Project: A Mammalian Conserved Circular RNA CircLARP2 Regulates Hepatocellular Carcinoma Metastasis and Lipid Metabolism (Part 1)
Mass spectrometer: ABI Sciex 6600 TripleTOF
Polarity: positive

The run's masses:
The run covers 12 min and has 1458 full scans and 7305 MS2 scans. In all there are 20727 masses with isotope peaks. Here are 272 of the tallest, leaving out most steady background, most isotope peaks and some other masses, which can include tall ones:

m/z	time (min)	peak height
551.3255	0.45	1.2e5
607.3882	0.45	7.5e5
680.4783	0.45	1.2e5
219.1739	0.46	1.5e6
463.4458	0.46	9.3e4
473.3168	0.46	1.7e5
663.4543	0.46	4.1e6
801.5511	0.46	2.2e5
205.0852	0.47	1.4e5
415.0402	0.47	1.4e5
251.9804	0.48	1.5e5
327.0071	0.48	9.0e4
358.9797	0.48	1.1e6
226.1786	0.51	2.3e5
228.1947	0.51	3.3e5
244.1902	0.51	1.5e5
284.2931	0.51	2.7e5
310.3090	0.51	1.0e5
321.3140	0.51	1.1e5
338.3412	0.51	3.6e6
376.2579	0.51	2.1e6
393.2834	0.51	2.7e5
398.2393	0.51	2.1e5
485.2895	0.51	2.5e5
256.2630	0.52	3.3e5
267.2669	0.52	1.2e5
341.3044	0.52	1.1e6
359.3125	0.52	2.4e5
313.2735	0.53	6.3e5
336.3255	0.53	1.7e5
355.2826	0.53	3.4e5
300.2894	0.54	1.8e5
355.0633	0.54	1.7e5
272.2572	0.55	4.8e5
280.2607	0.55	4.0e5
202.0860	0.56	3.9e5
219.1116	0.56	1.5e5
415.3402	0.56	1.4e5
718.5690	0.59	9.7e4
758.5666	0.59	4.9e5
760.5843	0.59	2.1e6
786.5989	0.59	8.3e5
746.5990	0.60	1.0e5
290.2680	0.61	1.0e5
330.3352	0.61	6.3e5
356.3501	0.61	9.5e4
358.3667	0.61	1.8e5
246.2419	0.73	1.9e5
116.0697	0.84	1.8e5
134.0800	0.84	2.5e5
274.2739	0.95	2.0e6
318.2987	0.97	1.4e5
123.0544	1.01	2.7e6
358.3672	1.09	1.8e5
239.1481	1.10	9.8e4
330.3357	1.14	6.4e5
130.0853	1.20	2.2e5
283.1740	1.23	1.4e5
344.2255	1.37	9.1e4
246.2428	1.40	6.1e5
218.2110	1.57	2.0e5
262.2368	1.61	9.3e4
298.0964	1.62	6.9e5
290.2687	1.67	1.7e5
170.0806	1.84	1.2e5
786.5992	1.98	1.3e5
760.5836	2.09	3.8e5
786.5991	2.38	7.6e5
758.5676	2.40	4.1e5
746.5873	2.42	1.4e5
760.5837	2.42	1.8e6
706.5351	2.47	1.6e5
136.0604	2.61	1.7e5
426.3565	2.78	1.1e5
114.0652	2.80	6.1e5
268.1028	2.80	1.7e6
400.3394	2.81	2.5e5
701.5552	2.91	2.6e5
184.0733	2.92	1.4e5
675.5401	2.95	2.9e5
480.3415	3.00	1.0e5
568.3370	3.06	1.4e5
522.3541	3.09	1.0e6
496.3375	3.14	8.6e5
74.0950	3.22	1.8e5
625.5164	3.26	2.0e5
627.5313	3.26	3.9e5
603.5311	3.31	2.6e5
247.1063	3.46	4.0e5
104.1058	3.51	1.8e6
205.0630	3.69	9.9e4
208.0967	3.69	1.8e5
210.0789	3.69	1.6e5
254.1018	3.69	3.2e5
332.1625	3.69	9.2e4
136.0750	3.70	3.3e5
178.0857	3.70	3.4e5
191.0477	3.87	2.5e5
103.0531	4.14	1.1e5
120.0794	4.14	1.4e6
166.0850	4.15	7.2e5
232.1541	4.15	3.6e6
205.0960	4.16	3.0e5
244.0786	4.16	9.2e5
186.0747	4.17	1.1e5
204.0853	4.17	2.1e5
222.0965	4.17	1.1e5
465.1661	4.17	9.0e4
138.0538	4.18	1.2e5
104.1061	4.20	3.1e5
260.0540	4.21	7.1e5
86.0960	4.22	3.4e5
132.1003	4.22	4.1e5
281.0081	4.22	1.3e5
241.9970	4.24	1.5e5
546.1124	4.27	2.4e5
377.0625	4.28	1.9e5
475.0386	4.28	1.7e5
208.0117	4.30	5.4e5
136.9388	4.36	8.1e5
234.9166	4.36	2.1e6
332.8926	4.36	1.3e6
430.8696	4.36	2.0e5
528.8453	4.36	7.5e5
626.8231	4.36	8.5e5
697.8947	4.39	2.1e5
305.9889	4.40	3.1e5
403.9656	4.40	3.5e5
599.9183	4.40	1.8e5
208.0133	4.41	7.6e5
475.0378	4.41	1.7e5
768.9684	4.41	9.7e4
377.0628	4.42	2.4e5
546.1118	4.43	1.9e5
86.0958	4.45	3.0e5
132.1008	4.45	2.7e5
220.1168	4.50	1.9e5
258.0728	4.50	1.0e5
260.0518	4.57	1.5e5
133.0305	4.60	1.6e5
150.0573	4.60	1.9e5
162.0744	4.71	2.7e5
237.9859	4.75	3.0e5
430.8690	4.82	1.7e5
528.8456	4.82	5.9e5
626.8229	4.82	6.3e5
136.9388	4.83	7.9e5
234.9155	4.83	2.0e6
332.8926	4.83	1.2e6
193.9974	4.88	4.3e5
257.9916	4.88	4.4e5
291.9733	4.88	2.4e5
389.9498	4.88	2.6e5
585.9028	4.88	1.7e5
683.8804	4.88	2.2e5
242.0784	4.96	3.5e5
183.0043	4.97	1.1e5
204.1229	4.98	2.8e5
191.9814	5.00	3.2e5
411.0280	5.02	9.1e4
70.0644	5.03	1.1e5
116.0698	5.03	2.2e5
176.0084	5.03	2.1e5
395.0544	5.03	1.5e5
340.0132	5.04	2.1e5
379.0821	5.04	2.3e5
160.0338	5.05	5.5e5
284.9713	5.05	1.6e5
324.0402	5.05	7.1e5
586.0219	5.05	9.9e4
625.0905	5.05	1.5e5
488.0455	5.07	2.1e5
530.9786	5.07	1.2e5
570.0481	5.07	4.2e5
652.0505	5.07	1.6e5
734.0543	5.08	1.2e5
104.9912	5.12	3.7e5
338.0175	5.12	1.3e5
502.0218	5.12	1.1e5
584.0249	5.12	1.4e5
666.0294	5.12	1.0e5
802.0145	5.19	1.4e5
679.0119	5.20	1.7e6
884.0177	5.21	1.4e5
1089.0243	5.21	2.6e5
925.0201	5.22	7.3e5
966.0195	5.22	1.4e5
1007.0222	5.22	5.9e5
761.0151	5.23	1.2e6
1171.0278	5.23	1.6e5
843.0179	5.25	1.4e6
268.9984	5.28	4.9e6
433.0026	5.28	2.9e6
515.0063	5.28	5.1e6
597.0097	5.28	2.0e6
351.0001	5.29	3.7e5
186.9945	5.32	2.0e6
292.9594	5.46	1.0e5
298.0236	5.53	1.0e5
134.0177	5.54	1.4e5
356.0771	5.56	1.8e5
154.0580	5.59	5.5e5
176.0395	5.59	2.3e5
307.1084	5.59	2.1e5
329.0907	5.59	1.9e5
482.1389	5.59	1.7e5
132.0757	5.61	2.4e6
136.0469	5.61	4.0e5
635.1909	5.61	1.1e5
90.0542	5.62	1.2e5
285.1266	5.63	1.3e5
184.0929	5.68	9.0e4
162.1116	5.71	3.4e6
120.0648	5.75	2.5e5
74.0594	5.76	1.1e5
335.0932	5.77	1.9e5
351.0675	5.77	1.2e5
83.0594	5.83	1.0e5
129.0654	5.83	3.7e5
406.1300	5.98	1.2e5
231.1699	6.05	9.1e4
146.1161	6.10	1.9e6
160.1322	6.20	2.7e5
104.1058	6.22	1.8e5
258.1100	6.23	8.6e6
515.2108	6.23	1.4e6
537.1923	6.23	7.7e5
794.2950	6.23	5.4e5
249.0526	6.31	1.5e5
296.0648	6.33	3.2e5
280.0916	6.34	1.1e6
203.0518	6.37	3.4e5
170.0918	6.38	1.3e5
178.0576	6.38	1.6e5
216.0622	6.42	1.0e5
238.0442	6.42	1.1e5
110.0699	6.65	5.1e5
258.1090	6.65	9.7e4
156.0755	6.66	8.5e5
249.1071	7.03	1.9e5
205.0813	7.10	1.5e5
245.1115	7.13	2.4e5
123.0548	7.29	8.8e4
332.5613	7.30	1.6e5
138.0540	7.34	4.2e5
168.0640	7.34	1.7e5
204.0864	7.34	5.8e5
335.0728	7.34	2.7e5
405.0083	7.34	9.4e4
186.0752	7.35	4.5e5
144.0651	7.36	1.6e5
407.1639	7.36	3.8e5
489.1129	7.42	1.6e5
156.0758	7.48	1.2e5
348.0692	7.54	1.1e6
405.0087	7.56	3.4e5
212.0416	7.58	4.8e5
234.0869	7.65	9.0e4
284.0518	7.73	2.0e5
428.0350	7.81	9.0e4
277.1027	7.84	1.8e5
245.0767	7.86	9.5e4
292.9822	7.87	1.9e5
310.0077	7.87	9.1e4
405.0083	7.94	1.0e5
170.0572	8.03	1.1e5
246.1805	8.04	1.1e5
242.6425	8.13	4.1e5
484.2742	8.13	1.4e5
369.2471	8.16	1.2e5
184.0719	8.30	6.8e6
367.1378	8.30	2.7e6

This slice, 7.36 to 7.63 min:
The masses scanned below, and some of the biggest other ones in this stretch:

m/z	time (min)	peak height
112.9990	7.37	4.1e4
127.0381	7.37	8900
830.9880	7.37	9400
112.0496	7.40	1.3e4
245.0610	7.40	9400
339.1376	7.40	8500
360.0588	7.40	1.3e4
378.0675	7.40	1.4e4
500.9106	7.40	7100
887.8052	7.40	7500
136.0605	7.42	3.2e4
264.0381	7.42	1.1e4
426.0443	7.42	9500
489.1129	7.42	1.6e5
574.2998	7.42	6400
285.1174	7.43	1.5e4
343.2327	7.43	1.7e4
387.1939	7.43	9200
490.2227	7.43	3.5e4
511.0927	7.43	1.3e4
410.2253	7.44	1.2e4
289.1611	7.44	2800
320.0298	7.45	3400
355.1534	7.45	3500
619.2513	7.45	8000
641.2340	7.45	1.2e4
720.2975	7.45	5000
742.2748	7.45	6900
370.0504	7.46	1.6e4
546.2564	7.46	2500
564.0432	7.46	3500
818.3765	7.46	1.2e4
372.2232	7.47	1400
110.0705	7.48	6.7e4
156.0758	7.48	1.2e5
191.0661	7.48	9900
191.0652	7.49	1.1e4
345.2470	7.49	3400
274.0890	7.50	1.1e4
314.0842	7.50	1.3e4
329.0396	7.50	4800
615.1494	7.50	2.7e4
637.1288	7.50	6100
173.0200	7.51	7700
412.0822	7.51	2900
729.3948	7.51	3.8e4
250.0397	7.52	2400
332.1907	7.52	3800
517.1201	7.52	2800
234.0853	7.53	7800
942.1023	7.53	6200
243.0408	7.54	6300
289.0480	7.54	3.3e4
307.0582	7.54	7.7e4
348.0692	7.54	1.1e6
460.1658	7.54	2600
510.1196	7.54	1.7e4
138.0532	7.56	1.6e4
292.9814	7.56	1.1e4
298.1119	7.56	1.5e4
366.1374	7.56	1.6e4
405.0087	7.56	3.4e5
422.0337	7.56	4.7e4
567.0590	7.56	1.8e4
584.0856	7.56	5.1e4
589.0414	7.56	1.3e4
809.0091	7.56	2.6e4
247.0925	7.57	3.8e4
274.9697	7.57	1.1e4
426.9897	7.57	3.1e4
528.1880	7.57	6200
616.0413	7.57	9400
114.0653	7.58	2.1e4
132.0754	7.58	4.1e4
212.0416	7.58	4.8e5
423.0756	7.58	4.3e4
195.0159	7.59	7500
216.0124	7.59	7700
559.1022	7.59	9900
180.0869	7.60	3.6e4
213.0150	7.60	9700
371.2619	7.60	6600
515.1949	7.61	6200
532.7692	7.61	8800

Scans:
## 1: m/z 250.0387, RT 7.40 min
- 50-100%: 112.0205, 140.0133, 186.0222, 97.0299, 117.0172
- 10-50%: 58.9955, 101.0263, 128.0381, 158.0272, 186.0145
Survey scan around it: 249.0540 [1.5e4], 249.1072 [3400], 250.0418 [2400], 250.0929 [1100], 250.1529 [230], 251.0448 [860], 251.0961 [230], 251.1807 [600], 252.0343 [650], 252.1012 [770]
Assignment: Losses from the precursor: CH2O2 + H2O to 186.0222. No confident formula. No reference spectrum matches.

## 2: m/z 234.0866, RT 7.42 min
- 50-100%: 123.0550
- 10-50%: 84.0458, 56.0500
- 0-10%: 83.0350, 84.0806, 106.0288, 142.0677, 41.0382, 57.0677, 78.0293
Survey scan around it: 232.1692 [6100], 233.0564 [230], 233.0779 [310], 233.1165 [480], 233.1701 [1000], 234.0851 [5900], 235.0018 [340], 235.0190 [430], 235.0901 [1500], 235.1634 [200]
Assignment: Formula only (level 4): C11H11N3O3, [M+H]+.
Fragment ions:
- 41.0382 C3H5+ (C8H7N3O3 lost)
- 56.0500 C3H6N+ (C8H6N2O3 lost)
- 106.0288 C6H4NO+ (C5H8N2O2 lost)
- 123.0550 C6H7N2O+ (C5H5NO2 lost)

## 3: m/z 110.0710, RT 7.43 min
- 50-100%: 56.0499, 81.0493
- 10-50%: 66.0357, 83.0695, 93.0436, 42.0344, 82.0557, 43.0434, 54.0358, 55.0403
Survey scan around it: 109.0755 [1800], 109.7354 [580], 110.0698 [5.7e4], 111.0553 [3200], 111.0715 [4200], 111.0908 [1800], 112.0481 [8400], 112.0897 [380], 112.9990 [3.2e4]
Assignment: The ion is C5H8N3+. May be an in-source fragment.

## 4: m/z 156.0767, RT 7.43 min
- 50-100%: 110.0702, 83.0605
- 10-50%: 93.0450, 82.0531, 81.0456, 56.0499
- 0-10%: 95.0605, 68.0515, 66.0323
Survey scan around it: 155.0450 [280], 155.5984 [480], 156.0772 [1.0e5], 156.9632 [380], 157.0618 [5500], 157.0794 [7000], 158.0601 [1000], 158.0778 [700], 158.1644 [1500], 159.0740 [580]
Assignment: Level 2: histidine | C6H9N3O2 | [M+H]+ | NC(Cc1cnc[nH]1)C(=O)O. Belongs to Carboxylic acids and derivatives.
Fragment ions:
- 56.0499 C3H6N+ (C3H4N2O2 lost)
- 81.0456 C4H5N2+ (*Cc1cnc[nH]1)
- 83.0605 C4H7N2+ (*Cc1cnc[nH]1)
- 93.0450 C5H5N2+ (CH5NO2 lost)
- 95.0605 C5H7N2+ (CH3NO2 lost)
- 110.0702 C5H8N3+ histidine immonium

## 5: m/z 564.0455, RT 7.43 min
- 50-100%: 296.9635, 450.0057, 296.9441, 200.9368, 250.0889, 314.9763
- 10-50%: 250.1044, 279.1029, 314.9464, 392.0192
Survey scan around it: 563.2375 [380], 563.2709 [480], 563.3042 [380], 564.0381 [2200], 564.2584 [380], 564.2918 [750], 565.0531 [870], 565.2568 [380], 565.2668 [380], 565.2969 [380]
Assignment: Tentative composition C15H21N5NaO13P2+. (p = 0.67) Likely class: Purine nucleotides. This scan alone may not settle the call.

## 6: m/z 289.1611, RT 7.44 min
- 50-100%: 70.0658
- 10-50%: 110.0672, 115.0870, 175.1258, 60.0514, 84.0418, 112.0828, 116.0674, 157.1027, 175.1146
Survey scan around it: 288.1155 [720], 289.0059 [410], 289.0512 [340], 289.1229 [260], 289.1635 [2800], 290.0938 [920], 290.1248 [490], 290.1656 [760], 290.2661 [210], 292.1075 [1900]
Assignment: Tentative composition C10H21N6O4+. The call may need more than this one scan.

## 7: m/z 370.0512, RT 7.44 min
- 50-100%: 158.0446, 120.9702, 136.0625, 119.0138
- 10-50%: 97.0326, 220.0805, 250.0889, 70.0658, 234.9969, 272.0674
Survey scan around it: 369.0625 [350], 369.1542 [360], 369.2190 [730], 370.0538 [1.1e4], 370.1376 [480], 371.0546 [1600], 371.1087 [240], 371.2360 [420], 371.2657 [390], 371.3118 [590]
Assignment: Formula C10H14N5O7P, ion [M+Na]+. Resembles adenosine 5'-monophosphate (Nc1ncnc2c1ncn2C1OC(COP(=O)(O)O)C(O)C1O) but not peak for peak; possibly an isomer. Compound class: Nucleosides, nucleotides, and analogues / Purine nucleotides.
Fragment ions:
- 250.0889 C8H13N5NaO3+ (C2HO4P lost)

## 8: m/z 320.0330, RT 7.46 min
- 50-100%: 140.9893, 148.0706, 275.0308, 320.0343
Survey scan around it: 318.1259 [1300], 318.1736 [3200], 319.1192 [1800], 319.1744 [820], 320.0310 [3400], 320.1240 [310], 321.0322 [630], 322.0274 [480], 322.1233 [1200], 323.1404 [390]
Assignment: Tentative composition C8H15N3NaO5S2+. This ion alone may not settle the call. (p = 0.56).
Fragment ions:
- 140.9893 C2H2N2NaO4+ (C6H13NOS2 lost)
- 148.0706 C4H10N3O3+ (C4H5NaO2S2 lost)
- 320.0343 C8H15N3NaO5S2+ precursor

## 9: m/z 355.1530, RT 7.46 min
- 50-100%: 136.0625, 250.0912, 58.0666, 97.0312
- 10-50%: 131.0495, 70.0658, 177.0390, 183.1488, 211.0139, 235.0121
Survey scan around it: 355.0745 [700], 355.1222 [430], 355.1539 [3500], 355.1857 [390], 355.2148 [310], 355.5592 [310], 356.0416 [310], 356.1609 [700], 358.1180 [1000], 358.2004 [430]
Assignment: Tentatively S-Adenosylmethioninamine, C[S+](CCCN)CC1OC(n2cnc3c(N)ncnc32)C(O)C1O or a related isomer (C14H23N6O3S, [M]+). (p = 0.52). Likely class: 5'-deoxyribonucleosides.
Fragment ions:
- 70.0658 C4H8N+
- 131.0495 C9H7O+
- 136.0625 C5H6N5+
- 177.0390 C7H5N4O2+ (C7H18N2OS lost)
- 183.1488 C10H19N2O+ (C4H4N4O2S lost)
Candidates for C14H23N6O3S [M]+, with the chance of each:
- 47% S-Adenosylmethioninamine, C[S+](CCCN)CC1OC(n2cnc3c(N)ncnc32)C(O)C1O
- 53% none of these

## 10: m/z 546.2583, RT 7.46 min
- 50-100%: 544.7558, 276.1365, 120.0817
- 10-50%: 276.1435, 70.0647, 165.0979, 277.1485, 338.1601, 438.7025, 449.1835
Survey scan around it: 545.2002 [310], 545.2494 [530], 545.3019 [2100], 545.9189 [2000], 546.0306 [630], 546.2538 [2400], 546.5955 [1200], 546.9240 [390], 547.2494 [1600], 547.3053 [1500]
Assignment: Low-mass fragments fit 120.0817 C8H10N+, 70.0647 C4H8N+. Often a marker: 120.0817 (phenylalanine immonium), 70.0647 (proline immonium); isomers are possible. No confident formula. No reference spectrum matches. The spectrum may be mixed.

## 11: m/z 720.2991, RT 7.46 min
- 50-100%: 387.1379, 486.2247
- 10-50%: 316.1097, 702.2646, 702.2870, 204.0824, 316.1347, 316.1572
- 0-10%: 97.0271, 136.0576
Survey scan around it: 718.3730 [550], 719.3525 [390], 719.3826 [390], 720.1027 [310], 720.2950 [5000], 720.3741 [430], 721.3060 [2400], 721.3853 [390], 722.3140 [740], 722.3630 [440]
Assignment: Losses from the precursor: H2O to 702.2870. Ranked ion formulas (unconfirmed): C37H45F3NO10+ 0.81. The first would be C37H44F3NO10 as [M+H]+. If C37H45F3NO10+: assigned ions: 702.2870 C37H43F3NO9+, 136.0576 C5H8F2NO+. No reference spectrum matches.

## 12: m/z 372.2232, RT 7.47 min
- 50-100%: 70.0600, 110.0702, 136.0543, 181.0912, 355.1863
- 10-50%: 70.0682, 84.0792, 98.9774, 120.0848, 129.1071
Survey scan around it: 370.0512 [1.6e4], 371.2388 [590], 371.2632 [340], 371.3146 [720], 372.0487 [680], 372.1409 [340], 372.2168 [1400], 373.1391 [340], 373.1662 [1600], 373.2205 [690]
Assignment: Tentative composition C16H30N5O5+. The call may need more than this one scan.

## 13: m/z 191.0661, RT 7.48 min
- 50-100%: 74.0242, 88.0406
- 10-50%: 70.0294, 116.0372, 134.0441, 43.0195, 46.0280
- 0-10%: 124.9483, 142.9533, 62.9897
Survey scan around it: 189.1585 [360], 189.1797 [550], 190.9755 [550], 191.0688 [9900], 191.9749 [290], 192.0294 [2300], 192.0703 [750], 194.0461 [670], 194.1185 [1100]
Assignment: Tentative composition C6H11N2O5+. The call may need more than this one scan. (p = 0.69).
Fragment ions:
- 46.0280 CH4NO+ (C5H7NO4 lost)
- 70.0294 C3H4NO+ (C3H7NO4 lost)
- 74.0242 C2H4NO2+ (C4H7NO3 lost)
- 134.0441 C4H8NO4+ (C2H3NO lost)
Candidates for C6H10N2O5 [M+H]+, with the chance of each:
- 14% Glycyl-dl-aspartic acid, NCC(=O)NC(CC(=O)O)C(=O)O
- 6% 2-amino-4-(2-aminoacetyl)oxy-4-oxobutanoic acid, NCC(=O)OC(=O)CC(N)C(=O)O
- 80% none of these

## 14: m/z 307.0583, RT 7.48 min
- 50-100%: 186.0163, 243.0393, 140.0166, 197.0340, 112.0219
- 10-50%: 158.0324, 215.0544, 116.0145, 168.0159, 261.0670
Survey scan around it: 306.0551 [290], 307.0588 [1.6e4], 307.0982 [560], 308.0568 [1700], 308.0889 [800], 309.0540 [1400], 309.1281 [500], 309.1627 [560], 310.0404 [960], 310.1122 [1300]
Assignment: C10H15N2O7S+; most likely C10H14N2O7S as [M+H]+. No structure assigned. (p = 0.91). Likely class: Carboxylic acids and derivatives. This scan alone may not settle the call.
Fragment ions:
- 112.0219 C5H6NS+ (C5H9NO7 lost)
- 140.0166 C6H6NOS+ (C4H9NO6 lost)
- 215.0544 C9H11O6+ (CH4N2OS lost)

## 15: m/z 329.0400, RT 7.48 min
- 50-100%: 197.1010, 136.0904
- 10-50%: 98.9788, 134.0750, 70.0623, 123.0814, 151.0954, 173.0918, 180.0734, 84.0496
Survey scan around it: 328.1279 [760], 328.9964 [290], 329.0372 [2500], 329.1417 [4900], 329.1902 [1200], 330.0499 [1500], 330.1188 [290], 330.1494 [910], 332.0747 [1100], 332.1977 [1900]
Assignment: The ion is C10H14N2NaO7S+. This ion alone may not settle the call. The spectrum may be mixed.

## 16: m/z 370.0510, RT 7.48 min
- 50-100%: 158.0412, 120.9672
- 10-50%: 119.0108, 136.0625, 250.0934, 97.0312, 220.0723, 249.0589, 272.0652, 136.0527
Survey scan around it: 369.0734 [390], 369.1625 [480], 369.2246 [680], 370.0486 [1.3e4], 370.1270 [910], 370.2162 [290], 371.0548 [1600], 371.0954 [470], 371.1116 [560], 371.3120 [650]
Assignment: Tentative composition C10H14N5NaO7P+. This scan alone may not settle the call. (p = 0.82).
Fragment ions:
- 120.9672 C2H2O4P+
- 249.0589 C8H10N4NaO4+ (C2H4NO3P lost)

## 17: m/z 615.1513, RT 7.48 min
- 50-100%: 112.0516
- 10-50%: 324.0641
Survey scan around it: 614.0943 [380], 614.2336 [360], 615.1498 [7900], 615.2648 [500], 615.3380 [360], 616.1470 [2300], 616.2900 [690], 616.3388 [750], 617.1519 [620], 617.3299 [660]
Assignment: [M+H]+ of C20H31N4O16P, probably CMP-N-acetyl-beta-neuraminate, CC(=O)NC1C(O)CC(OP(=O)(O)OCC2OC(n3ccc(N)nc3=O)C(O)C2O)(C(=O)O)OC1C(O)C(O)CO. (p = 0.79). Likely class: Pyrimidine nucleotides.
Candidates for C20H31N4O16P [M+H]+, with the chance of each:
- 79% CMP-N-acetyl-beta-neuraminate, CC(=O)NC1C(O)CC(OP(=O)(O)OCC2OC(n3ccc(N)nc3=O)C(O)C2O)(C(=O)O)OC1C(O)C(O)CO
- 21% none of these

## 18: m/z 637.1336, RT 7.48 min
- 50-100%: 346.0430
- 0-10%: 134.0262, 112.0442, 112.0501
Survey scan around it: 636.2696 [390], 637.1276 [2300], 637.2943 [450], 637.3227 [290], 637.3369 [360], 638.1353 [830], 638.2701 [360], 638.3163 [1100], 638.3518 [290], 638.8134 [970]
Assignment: Appears at about the same time as scan 17, and the two masses fit one molecule, C20H31N4O16P, as [M+H]+ there and [M+Na]+ here. [M+Na]+ of C20H31N4O16P, probably CMP-N-acetyl-beta-neuraminate, CC(=O)NC1C(O)CC(OP(=O)(O)OCC2OC(n3ccc(N)nc3=O)C(O)C2O)(C(=O)O)OC1C(O)C(O)CO. (p = 0.78). Likely class: Pyrimidine nucleotides.
Candidates for C20H31N4O16P [M+Na]+, with the chance of each:
- 78% CMP-N-acetyl-beta-neuraminate, CC(=O)NC1C(O)CC(OP(=O)(O)OCC2OC(n3ccc(N)nc3=O)C(O)C2O)(C(=O)O)OC1C(O)C(O)CO
- 22% none of these

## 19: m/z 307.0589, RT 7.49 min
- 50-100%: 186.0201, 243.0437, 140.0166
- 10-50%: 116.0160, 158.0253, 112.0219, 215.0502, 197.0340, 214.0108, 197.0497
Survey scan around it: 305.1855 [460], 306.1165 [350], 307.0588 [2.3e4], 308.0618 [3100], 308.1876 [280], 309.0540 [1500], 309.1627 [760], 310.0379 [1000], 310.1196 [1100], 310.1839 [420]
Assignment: C10H15N2O7S+; most likely C10H14N2O7S as [M+H]+. No structure assigned. (p = 0.95). Likely class: Carboxylic acids and derivatives.
Fragment ions:
- 112.0219 C5H6NS+ (C5H9NO7 lost)
- 116.0160 C4H6NOS+ (C6H9NO6 lost)
- 140.0166 C6H6NOS+ (C4H9NO6 lost)
- 158.0253 C6H8NO2S+ (C4H7NO5 lost)
- 186.0201 C7H8NO3S+ (C3H7NO4 lost)
- 243.0437 C9H11N2O4S+ (CH2O2 + H2O lost)

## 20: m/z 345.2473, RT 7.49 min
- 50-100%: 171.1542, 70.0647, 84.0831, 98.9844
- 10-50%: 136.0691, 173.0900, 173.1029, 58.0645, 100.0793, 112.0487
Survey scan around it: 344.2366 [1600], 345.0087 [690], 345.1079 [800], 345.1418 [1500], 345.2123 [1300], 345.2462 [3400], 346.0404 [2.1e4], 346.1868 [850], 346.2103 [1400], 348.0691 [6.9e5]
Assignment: Low-mass fragments fit 70.0647 C4H8N+, 58.0645 C3H8N+. Often a marker: 70.0647 (proline immonium); isomers are possible. No confident formula. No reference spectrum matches. The spectrum may be mixed.

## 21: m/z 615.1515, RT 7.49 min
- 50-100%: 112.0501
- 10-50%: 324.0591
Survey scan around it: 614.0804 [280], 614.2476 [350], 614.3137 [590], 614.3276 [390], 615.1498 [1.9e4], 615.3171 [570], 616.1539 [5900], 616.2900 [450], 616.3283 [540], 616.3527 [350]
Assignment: [M+H]+ of C20H31N4O16P, probably CMP-N-acetyl-beta-neuraminate, CC(=O)NC1C(O)CC(OP(=O)(O)OCC2OC(n3ccc(N)nc3=O)C(O)C2O)(C(=O)O)OC1C(O)C(O)CO. (p = 0.79). Likely class: Pyrimidine nucleotides.
Fragment ions:
- 112.0501 C4H6N3O+ (*n1ccc(N)nc1=O)
Candidates for C20H31N4O16P [M+H]+, with the chance of each:
- 79% CMP-N-acetyl-beta-neuraminate, CC(=O)NC1C(O)CC(OP(=O)(O)OCC2OC(n3ccc(N)nc3=O)C(O)C2O)(C(=O)O)OC1C(O)C(O)CO
- 21% none of these

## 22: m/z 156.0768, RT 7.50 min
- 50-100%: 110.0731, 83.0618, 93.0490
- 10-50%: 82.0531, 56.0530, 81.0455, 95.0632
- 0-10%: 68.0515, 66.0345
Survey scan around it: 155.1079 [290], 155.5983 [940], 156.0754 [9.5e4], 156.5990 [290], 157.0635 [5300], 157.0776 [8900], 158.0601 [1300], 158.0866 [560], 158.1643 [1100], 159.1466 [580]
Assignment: Tentative composition C6H10N3O2+. The call may need more than this one scan.

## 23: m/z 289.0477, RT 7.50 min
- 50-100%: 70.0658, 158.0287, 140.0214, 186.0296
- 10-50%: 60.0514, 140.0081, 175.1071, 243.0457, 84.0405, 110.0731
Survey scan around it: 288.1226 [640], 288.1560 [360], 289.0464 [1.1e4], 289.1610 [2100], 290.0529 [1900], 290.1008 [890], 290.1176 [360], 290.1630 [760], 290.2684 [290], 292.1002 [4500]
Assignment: The ion is C10H13N2O6S+. This ion alone may not settle the call.

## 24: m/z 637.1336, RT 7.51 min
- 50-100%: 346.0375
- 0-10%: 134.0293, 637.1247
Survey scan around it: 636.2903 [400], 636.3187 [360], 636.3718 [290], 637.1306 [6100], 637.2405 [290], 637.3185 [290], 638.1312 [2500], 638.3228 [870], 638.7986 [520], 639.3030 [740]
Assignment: Comes out with scan 17, and the two masses fit one molecule, C20H31N4O16P, as [M+H]+ there and [M+Na]+ here. [M+Na]+ of C20H31N4O16P, probably CMP-N-acetyl-beta-neuraminate, CC(=O)NC1C(O)CC(OP(=O)(O)OCC2OC(n3ccc(N)nc3=O)C(O)C2O)(C(=O)O)OC1C(O)C(O)CO. (p = 0.79). Likely class: Pyrimidine nucleotides.
Candidates for C20H31N4O16P [M+Na]+, with the chance of each:
- 79% CMP-N-acetyl-beta-neuraminate, CC(=O)NC1C(O)CC(OP(=O)(O)OCC2OC(n3ccc(N)nc3=O)C(O)C2O)(C(=O)O)OC1C(O)C(O)CO
- 21% none of these

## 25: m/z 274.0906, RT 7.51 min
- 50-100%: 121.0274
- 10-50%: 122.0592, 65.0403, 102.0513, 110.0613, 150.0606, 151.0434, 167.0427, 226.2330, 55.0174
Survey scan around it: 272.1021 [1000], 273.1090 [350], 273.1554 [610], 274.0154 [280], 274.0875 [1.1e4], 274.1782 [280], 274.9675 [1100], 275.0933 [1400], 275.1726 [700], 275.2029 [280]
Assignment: Tentative composition C11H16NO7+. Some main peaks are unassigned, so the spectrum may be mixed.

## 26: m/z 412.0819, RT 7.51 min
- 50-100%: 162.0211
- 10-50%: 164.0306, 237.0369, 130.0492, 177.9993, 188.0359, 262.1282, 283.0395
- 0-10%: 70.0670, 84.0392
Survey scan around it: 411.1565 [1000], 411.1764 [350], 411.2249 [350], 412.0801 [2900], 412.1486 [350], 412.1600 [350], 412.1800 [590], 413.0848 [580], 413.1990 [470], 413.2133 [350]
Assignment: Losses from the precursor: C5H7NO3 to 283.0395. Ranked ion formulas (unconfirmed): C13H22N3O8S2+ 0.12. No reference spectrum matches.

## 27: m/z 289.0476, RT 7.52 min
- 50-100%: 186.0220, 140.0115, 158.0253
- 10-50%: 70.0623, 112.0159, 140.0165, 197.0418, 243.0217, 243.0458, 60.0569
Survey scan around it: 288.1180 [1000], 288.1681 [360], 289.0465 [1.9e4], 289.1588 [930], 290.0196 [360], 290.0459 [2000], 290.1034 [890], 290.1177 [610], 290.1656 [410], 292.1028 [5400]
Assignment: C10H13N2O6S+; most likely C10H14N2O7S as [M+H-H2O]+. No structure assigned. (p = 0.86). Likely class: Carboxylic acids and derivatives. This ion alone may not settle the call.
Fragment ions:
- 140.0165 C6H6NOS+ (C4H7NO5 lost)
- 186.0220 C7H8NO3S+ (C3H5NO3 lost)

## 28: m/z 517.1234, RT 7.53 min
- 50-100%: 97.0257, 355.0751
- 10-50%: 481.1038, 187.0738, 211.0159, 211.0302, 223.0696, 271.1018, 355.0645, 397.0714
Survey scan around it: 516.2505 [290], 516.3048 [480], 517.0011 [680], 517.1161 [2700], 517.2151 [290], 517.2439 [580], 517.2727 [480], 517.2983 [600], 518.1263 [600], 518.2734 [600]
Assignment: Losses from the precursor: 2 H2O to 481.1038. No confident formula. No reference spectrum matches.

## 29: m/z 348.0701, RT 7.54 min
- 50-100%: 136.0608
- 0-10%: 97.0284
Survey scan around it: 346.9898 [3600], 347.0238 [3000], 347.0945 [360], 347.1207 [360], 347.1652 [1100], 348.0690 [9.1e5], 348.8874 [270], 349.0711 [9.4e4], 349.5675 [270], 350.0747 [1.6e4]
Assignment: Tentatively adenosine 5'-monophosphate, Nc1ncnc2c1ncn2C1OC(COP(=O)(O)O)C(O)C1O or a related isomer (C10H14N5O7P, [M+H]+). (p = 0.61).
Candidates for C10H14N5O7P [M+H]+, with the chance of each:
- 48% adenosine 5'-monophosphate, Nc1ncnc2c1ncn2C1OC(COP(=O)(O)O)C(O)C1O
- 52% none of these

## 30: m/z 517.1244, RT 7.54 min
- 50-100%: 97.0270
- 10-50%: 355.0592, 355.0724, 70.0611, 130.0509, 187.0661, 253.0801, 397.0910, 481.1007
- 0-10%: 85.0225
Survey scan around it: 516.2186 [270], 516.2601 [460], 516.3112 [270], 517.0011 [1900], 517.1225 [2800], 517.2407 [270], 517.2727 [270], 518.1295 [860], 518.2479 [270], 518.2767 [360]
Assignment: Losses from the precursor: 2 H2O to 481.1007, C6H10O5 to 355.0724. No confident formula. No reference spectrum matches.

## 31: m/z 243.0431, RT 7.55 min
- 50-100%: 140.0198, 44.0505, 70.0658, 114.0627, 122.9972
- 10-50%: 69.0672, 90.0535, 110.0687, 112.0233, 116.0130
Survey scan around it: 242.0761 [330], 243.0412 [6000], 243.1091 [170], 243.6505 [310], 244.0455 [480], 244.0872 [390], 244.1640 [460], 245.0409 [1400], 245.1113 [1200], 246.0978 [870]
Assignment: Elutes with scan 14, whose fragments include this mass, so it may be a piece broken off in the ion source. From this scan alone: The ion is C9H11N2O4S+. May be an in-source fragment.

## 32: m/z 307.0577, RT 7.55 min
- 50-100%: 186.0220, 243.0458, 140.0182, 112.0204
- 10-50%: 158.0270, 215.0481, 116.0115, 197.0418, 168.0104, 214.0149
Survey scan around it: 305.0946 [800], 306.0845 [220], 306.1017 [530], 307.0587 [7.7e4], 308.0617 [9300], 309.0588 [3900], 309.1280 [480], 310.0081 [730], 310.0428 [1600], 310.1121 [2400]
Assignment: C10H15N2O7S+; most likely C10H14N2O7S as [M+H]+. No structure assigned. (p = 0.96). Likely class: Carboxylic acids and derivatives.
Fragment ions:
- 112.0204 C5H6NS+ (C5H9NO7 lost)
- 140.0182 C2H6NO6+ (C8H9NOS lost)
- 158.0270 C6H8NO2S+ (C4H7NO5 lost)
- 168.0104 C7H6NO2S+ (C3H9NO5 lost)
- 186.0220 C7H8NO3S+ (C3H7NO4 lost)
- 197.0418 C4H9N2O7+ (C6H6S lost)
- 214.0149 C8H8NO4S+ (C2H7NO3 lost)
- 215.0481 C8H11N2O3S+ (C2H4O4 lost)

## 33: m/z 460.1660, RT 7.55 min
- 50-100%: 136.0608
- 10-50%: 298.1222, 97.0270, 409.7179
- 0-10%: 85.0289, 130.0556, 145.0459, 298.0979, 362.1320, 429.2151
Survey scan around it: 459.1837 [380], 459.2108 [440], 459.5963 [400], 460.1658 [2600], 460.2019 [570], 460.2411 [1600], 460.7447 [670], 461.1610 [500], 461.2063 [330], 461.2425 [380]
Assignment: Losses from the precursor: C12H20O10 to 136.0608. Low-mass fragments fit 85.0289 C4H5O2+. No confident formula. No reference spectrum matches. The spectrum may be mixed.

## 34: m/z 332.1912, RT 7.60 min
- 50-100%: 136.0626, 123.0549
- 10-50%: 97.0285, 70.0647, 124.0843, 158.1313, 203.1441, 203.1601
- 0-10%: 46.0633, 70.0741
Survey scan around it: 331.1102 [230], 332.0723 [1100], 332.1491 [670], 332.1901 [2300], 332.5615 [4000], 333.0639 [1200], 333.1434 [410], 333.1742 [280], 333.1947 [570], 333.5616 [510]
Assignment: Low-mass fragments fit 70.0647 C4H8N+. No confident formula. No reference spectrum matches. The spectrum may be mixed.

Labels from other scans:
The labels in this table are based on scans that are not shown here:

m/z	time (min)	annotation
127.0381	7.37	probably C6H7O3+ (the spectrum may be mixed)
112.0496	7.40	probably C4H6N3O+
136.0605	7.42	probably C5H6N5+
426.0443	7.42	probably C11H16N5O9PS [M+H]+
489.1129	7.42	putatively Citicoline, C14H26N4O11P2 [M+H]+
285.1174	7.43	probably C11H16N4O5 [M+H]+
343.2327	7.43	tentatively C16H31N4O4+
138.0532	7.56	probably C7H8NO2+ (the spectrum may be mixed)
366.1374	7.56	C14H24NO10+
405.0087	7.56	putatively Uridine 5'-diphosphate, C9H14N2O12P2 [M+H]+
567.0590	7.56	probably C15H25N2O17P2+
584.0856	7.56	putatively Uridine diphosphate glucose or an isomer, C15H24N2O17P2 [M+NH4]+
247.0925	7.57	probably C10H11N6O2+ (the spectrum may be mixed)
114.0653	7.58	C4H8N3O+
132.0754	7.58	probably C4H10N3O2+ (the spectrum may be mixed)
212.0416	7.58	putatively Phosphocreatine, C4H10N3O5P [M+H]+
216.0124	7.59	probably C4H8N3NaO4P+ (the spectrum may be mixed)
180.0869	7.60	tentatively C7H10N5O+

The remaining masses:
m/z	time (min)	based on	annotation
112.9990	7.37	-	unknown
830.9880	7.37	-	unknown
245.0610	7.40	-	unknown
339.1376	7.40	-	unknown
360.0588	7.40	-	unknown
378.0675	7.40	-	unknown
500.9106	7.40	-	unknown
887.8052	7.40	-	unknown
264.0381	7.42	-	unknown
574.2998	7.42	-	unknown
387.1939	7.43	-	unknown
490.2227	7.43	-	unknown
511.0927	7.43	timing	probably [M+Na]+ of the molecule that gives 489.1129 (putatively Citicoline)
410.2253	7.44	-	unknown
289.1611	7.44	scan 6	tentatively C10H21N6O4+
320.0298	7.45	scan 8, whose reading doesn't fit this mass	unknown
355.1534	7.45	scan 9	tentatively S-Adenosylmethioninamine or an isomer, C14H23N6O3S [M]+
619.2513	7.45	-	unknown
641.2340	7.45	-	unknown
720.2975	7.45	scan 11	unknown
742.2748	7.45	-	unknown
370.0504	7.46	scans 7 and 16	tentatively adenosine 5'-monophosphate or an isomer, C10H14N5O7P [M+Na]+
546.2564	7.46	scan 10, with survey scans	probably an isotope peak of 545.9186
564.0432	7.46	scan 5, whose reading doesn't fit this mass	unknown
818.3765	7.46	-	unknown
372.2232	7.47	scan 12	tentatively C16H30N5O5+
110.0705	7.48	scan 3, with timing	C5H8N3+, probably an in-source fragment of the molecule that gives 156.0758 (putatively histidine)
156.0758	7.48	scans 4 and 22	putatively histidine, C6H9N3O2 [M+H]+
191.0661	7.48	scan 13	tentatively C6H11N2O5+
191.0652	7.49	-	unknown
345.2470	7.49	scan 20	unknown
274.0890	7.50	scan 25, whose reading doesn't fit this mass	unknown
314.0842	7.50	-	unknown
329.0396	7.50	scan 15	probably C10H14N2NaO7S+ (the spectrum may be mixed)
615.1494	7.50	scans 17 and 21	likely CMP-N-acetyl-beta-neuraminate, C20H31N4O16P [M+H]+
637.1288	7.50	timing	probably [M+Na]+ of the molecule that gives 615.1494 (likely CMP-N-acetyl-beta-neuraminate)
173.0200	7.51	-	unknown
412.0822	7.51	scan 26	unknown
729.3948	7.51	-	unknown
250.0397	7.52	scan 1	unknown
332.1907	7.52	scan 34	unknown
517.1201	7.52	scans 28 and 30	unknown
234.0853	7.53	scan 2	probably C11H11N3O3 [M+H]+
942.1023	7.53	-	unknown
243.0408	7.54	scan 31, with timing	C9H11N2O4S+, probably an in-source fragment of the molecule that gives 307.0582 (C10H14N2O7S)
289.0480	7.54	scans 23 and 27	probably C10H14N2O7S [M+H-H2O]+
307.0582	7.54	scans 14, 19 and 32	probably C10H14N2O7S [M+H]+
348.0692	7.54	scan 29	tentatively adenosine 5'-monophosphate or an isomer, C10H14N5O7P [M+H]+
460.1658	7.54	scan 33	unknown
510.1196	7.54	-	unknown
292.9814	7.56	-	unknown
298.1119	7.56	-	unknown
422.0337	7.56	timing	probably [M+NH4]+ of the molecule that gives 405.0087 (putatively Uridine 5'-diphosphate)
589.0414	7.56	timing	probably [M+Na]+ of the molecule that gives 584.0856 (putatively Uridine diphosphate glucose or an isomer)
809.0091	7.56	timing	probably [2M+H]+ of the molecule that gives 405.0087 (putatively Uridine 5'-diphosphate)
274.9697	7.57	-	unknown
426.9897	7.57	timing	probably [M+Na]+ of the molecule that gives 405.0087 (putatively Uridine 5'-diphosphate)
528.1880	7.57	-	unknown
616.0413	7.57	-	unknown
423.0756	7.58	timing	probably [2M+H]+ of the molecule that gives 212.0416 (putatively Phosphocreatine)
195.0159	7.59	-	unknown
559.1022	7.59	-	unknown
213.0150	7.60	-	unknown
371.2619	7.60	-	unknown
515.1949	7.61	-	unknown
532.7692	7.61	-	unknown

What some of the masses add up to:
- At 7.42 min, 2 masses probably come from one molecule, putatively Citicoline (C14H26N4O11P2): 489.1129 [M+H]+ and 511.0927 [M+Na]+.
- At 7.48 min, 2 masses probably come from one molecule, putatively histidine (C6H9N3O2): 156.0758 [M+H]+ and 110.0705 fragment.
- At 7.50 min, 2 masses probably come from one molecule, likely CMP-N-acetyl-beta-neuraminate (C20H31N4O16P): 615.1494 [M+H]+ and 637.1288 [M+Na]+.
- At 7.54 min, 2 masses probably come from one molecule, C10H14N2O7S: 307.0582 [M+H]+ and 243.0408 fragment.
- At 7.56 min, 4 masses probably come from one molecule, putatively Uridine 5'-diphosphate (C9H14N2O12P2): 405.0087 [M+H]+, 426.9897 [M+Na]+, 422.0337 [M+NH4]+ and 809.0091 [2M+H]+.
- At 7.56 min, 2 masses probably come from one molecule, putatively Uridine diphosphate glucose or an isomer (C15H24N2O17P2): 584.0856 [M+NH4]+ and 589.0414 [M+Na]+.
- At 7.58 min, 2 masses probably come from one molecule, putatively Phosphocreatine (C4H10N3O5P): 212.0416 [M+H]+ and 423.0756 [2M+H]+.